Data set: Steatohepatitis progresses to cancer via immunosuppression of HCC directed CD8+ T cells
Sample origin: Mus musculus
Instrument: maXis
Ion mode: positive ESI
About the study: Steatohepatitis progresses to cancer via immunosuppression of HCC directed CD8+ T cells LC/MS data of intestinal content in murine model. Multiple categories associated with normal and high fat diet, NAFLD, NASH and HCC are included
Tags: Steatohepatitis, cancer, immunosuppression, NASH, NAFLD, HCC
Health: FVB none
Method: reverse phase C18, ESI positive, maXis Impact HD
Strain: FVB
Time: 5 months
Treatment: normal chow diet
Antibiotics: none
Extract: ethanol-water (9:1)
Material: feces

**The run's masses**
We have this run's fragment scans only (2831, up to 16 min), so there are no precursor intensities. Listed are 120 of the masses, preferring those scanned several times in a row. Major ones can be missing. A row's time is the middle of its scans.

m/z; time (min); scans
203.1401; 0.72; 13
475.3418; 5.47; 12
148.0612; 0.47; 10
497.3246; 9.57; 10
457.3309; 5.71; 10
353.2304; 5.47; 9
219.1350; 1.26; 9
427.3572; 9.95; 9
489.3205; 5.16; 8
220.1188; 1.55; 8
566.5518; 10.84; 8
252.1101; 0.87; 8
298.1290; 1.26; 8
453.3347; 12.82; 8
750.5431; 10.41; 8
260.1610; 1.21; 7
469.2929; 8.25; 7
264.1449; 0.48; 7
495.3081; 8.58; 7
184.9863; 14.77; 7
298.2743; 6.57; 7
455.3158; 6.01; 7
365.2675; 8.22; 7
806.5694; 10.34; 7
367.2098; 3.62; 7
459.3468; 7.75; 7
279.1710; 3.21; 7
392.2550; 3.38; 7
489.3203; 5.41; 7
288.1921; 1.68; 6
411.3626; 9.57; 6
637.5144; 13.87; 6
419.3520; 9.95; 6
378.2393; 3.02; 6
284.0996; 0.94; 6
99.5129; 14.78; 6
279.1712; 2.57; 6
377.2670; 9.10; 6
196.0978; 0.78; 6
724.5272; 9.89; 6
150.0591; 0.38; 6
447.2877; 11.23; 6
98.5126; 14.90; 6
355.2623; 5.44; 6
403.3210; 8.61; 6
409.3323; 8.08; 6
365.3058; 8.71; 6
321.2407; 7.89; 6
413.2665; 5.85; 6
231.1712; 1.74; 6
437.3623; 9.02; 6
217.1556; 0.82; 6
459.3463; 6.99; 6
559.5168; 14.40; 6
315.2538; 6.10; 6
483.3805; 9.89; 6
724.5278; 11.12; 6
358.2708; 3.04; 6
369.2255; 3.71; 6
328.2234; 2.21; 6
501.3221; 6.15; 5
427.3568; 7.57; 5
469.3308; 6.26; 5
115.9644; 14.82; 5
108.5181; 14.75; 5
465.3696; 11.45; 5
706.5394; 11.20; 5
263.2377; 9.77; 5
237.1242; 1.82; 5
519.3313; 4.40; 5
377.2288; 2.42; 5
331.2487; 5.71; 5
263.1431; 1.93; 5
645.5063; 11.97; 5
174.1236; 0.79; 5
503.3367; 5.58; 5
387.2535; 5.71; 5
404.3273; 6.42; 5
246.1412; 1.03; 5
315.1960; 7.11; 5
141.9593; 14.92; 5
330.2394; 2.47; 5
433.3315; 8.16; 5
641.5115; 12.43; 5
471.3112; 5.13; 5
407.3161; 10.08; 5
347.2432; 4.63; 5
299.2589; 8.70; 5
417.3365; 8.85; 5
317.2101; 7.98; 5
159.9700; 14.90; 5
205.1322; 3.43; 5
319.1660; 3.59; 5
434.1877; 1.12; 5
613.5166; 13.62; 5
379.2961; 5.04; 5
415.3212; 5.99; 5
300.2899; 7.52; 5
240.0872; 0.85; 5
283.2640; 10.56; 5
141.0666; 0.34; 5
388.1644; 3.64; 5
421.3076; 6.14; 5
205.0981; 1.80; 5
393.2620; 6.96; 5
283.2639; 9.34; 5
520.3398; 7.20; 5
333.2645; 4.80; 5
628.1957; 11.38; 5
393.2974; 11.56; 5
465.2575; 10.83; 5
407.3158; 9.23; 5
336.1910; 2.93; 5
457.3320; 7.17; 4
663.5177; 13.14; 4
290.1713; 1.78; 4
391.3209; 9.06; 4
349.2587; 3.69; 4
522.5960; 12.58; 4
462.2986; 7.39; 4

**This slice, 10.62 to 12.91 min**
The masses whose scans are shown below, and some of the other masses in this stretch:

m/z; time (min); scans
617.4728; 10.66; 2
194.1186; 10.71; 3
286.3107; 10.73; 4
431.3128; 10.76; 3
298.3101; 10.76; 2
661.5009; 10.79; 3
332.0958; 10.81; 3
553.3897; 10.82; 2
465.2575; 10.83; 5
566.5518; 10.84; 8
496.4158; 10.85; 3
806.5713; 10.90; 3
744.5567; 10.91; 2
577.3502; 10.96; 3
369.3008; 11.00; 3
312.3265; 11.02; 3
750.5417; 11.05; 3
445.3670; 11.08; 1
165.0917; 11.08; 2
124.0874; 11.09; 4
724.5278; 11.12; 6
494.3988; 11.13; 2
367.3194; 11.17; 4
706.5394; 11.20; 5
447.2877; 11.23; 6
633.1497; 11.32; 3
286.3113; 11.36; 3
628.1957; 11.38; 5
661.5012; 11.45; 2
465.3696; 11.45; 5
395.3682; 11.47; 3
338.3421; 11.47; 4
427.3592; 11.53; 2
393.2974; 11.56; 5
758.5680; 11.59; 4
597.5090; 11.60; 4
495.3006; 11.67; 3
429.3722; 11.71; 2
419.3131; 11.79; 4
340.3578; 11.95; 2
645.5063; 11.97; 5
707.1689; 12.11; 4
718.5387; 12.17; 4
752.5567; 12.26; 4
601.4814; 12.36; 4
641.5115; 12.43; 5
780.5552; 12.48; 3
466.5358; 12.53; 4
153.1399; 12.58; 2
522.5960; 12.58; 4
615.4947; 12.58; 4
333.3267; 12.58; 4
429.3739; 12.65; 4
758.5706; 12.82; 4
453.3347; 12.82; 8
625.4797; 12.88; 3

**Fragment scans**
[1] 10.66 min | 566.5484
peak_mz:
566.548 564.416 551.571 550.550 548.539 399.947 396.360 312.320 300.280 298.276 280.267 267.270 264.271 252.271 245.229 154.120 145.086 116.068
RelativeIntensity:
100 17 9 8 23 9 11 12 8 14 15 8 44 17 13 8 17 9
ceramide; Cer 18:1;O2/18:0; C36H71NO3; [M+H]+.
Peaks:
  145.086: C7H13O3+
  264.271: C18H34N+
  267.270: C18H35O+
  298.276: C18H36NO2+
  566.548: C36H72NO3+ (precursor)

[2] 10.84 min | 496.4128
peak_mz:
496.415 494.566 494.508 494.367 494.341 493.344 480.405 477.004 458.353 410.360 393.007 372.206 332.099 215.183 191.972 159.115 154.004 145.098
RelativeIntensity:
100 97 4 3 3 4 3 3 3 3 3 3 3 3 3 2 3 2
Tentative composition C31H55NNaO2+. Another ion of the same compound would help confirm this.

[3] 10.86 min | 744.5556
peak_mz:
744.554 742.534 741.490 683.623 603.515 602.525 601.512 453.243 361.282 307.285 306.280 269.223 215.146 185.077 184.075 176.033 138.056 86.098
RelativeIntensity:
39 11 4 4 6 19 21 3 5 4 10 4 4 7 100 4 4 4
Ion formula C41H79NO8P+; adduct and structure open. Confidence 0.99. Class: Glycerophospholipids.
Peaks:
  86.098: C5H12N+
  138.056: C7H8NO2+
  176.033: C2H11NO6P+
  184.075: C5H15NO4P+
  306.280: C20H36NO+
  744.554: C41H79NO8P+ (precursor)

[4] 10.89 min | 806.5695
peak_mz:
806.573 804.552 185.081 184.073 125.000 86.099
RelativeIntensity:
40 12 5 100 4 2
[M+H]+ of PC 38:6, C46H80NO8P (rule-based lipid annotation). Only the total of carbons and double bonds is known.
Peaks:
  125.000: C2H6O4P+
  184.073: C5H15NO4P+
  185.081: C9H13O4+
  806.573: C46H81NO8P+ (precursor)

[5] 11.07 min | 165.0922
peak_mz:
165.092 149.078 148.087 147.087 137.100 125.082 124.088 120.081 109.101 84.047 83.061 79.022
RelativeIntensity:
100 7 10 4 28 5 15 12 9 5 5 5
Small ions: 109.101 C8H13+.

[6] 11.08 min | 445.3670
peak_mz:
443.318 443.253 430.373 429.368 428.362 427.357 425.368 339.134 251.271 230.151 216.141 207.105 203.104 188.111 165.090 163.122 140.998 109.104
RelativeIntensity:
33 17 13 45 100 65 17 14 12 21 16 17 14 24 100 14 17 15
Tentative composition C29H49O3+. A better scan would help confirm this.

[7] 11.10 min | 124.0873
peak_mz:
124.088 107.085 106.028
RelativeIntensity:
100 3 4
Tentative composition C6H10N3+.

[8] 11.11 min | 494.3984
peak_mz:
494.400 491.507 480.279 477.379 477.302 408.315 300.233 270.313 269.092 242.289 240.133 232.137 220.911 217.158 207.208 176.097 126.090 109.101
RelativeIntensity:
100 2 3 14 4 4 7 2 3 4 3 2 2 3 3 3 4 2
Small ions: 109.101 C8H13+.

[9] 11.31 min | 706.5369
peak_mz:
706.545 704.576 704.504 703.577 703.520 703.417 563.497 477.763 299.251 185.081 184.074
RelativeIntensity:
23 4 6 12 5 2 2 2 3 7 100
PC 30:0, C38H76NO8P, [M+H]+; phosphatidylcholine by its class-specific fragments. Only the total of carbons and double bonds is known.
Peaks:
  184.074: C5H15NO4P+
  185.081: C9H13O4+
  706.545: C38H77NO8P+ (precursor)

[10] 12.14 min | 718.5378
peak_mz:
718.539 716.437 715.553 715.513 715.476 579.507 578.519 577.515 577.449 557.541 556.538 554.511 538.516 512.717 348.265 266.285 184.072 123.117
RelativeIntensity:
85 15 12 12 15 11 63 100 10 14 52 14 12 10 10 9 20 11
Ion formula C39H77NO8P+; adduct and structure open. Confidence 0.98. Class: Glycerophospholipids.
Peaks:
  123.117: C9H15+
  266.285: C18H36N+
  578.519: C36H68NO4+
  718.539: C39H77NO8P+ (precursor)

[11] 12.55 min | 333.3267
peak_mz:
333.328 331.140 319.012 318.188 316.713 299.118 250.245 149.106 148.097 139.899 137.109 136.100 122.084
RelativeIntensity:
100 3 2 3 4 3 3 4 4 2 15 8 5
Tentative composition C22H41N2+. A better scan would help confirm this. Confidence 0.77.
Peaks:
  122.084: C7H10N2+•
  136.100: C8H12N2+•
  137.109: C8H13N2+
  333.328: C22H41N2+ (precursor)

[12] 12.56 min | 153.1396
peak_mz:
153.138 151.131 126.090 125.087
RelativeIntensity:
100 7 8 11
Tentative composition C9H17N2+. A better scan would help confirm this.

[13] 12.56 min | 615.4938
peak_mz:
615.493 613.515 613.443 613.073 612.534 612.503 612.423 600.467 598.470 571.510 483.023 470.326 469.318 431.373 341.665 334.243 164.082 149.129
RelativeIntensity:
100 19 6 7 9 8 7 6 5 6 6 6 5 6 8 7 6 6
Mass differences fit NH3 to 598.470.

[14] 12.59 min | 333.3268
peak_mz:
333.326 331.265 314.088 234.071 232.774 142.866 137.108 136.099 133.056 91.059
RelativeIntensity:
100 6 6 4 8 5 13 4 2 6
Tentative composition C22H41N2+.

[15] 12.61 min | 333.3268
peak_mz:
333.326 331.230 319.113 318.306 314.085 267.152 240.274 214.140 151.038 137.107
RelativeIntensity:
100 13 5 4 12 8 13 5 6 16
Tentative composition C22H41N2+. A better scan would help confirm this.

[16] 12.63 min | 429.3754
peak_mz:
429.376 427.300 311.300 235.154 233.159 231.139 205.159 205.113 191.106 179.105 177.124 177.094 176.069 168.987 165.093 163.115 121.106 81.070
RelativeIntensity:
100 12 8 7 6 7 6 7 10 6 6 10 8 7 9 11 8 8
Ion formula C29H49O2+; adduct and structure open. A better scan would help confirm this.

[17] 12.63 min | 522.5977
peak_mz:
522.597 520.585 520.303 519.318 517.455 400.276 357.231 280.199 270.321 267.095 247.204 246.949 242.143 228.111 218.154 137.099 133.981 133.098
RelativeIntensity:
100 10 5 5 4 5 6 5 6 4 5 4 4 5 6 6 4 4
Ion formula C36H76N+; adduct and structure open.

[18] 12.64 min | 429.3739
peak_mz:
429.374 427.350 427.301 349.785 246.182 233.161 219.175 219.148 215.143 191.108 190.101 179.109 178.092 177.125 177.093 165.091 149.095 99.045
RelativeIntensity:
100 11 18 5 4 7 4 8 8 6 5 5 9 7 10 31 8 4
Tentative composition C29H49O2+.

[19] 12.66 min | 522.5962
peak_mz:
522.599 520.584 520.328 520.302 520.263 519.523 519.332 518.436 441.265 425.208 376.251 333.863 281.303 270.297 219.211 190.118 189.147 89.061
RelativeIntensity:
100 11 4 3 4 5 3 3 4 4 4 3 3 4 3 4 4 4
Tentative composition C36H76N+.

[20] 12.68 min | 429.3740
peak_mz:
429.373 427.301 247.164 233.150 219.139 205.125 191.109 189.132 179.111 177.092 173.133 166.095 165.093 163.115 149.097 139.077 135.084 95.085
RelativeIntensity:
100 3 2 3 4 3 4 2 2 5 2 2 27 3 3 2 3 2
Ion formula C29H49O2+; adduct and structure open.

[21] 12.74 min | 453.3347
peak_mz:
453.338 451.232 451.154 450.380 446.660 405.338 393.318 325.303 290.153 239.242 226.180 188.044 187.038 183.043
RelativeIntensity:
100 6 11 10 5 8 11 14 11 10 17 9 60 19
Tentative composition C30H45O3+. A better scan would help confirm this.

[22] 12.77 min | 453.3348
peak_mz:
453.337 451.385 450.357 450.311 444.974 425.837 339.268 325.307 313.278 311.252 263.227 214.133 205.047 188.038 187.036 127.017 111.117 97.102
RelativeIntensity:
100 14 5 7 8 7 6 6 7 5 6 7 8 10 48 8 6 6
Tentative composition C30H45O3+. A better scan would help confirm this.

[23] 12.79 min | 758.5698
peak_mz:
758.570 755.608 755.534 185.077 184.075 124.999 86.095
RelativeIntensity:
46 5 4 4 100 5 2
Fragments are those of a phosphatidylcholine. Mass fits PC 34:2, C42H80NO8P, as [M+H]+. Sum composition; the individual chains are not resolved.
Peaks:
  184.075: C5H15NO4P+
  758.570: C42H81NO8P+ (precursor)

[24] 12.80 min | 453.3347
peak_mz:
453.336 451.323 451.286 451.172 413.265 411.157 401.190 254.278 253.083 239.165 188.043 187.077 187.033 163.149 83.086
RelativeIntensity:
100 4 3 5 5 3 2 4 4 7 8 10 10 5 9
Tentative composition C30H45O3+. A better scan would help confirm this.

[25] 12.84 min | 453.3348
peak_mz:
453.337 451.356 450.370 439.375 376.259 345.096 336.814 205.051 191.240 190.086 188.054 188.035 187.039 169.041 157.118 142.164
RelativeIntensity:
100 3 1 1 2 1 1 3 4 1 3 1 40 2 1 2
Tentative composition C30H45O3+. A better scan would help confirm this. Confidence 0.75.
Peaks:
  187.039: C11H7O3+
  453.337: C30H45O3+ (precursor)

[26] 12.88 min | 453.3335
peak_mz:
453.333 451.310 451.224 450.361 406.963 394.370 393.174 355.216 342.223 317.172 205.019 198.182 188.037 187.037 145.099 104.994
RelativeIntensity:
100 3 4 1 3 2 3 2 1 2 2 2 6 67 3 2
Tentative composition C28H46NaO3+. Another ion of the same compound would help confirm this. Confidence 0.73.
Peaks:
  187.037: C9H8NaO3+
  453.333: C28H46NaO3+ (precursor)

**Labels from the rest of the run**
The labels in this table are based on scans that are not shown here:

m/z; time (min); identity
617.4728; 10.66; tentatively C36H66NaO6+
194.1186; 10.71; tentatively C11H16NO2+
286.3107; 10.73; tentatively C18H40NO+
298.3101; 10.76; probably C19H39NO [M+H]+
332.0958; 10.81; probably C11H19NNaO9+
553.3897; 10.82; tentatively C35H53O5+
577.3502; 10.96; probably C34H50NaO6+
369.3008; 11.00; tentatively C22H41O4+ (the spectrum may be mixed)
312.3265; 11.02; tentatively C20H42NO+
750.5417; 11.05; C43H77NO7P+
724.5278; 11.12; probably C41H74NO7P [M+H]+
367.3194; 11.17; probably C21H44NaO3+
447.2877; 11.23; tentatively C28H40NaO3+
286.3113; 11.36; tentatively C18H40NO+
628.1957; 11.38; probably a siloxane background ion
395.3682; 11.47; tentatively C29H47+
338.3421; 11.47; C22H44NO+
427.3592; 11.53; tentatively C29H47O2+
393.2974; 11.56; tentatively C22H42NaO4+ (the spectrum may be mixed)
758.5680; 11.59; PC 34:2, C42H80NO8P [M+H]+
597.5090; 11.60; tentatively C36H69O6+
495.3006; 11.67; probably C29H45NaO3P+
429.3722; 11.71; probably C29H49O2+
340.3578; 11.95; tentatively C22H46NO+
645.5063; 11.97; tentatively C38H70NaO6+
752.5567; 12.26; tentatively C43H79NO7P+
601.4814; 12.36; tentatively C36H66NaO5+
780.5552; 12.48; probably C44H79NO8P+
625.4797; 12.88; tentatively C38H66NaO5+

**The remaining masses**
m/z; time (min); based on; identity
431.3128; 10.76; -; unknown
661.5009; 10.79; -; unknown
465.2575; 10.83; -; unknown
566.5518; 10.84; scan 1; Cer 18:1;O2/18:0, C36H71NO3 [M+H]+
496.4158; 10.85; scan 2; tentatively C31H55NNaO2+
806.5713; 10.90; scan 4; PC 38:6, C46H80NO8P [M+H]+
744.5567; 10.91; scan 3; C41H79NO8P+
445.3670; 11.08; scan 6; tentatively C29H49O3+
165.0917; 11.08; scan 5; unknown
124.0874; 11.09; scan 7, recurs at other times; tentatively C6H10N3+ (perhaps background, or a peak's tail)
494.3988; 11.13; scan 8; unknown
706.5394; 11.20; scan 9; PC 30:0, C38H76NO8P [M+H]+
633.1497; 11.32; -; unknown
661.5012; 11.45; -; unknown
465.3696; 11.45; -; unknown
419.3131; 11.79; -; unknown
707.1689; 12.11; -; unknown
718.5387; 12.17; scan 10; C39H77NO8P+
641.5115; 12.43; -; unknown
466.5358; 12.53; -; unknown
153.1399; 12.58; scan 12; tentatively C9H17N2+
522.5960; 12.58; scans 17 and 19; probably C36H76N+
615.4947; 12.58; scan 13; unknown
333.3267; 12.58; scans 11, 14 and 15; tentatively C22H41N2+
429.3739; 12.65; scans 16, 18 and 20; probably C29H49O2+
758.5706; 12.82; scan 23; PC 34:2, C42H80NO8P [M+H]+
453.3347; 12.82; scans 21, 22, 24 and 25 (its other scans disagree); tentatively C30H45O3+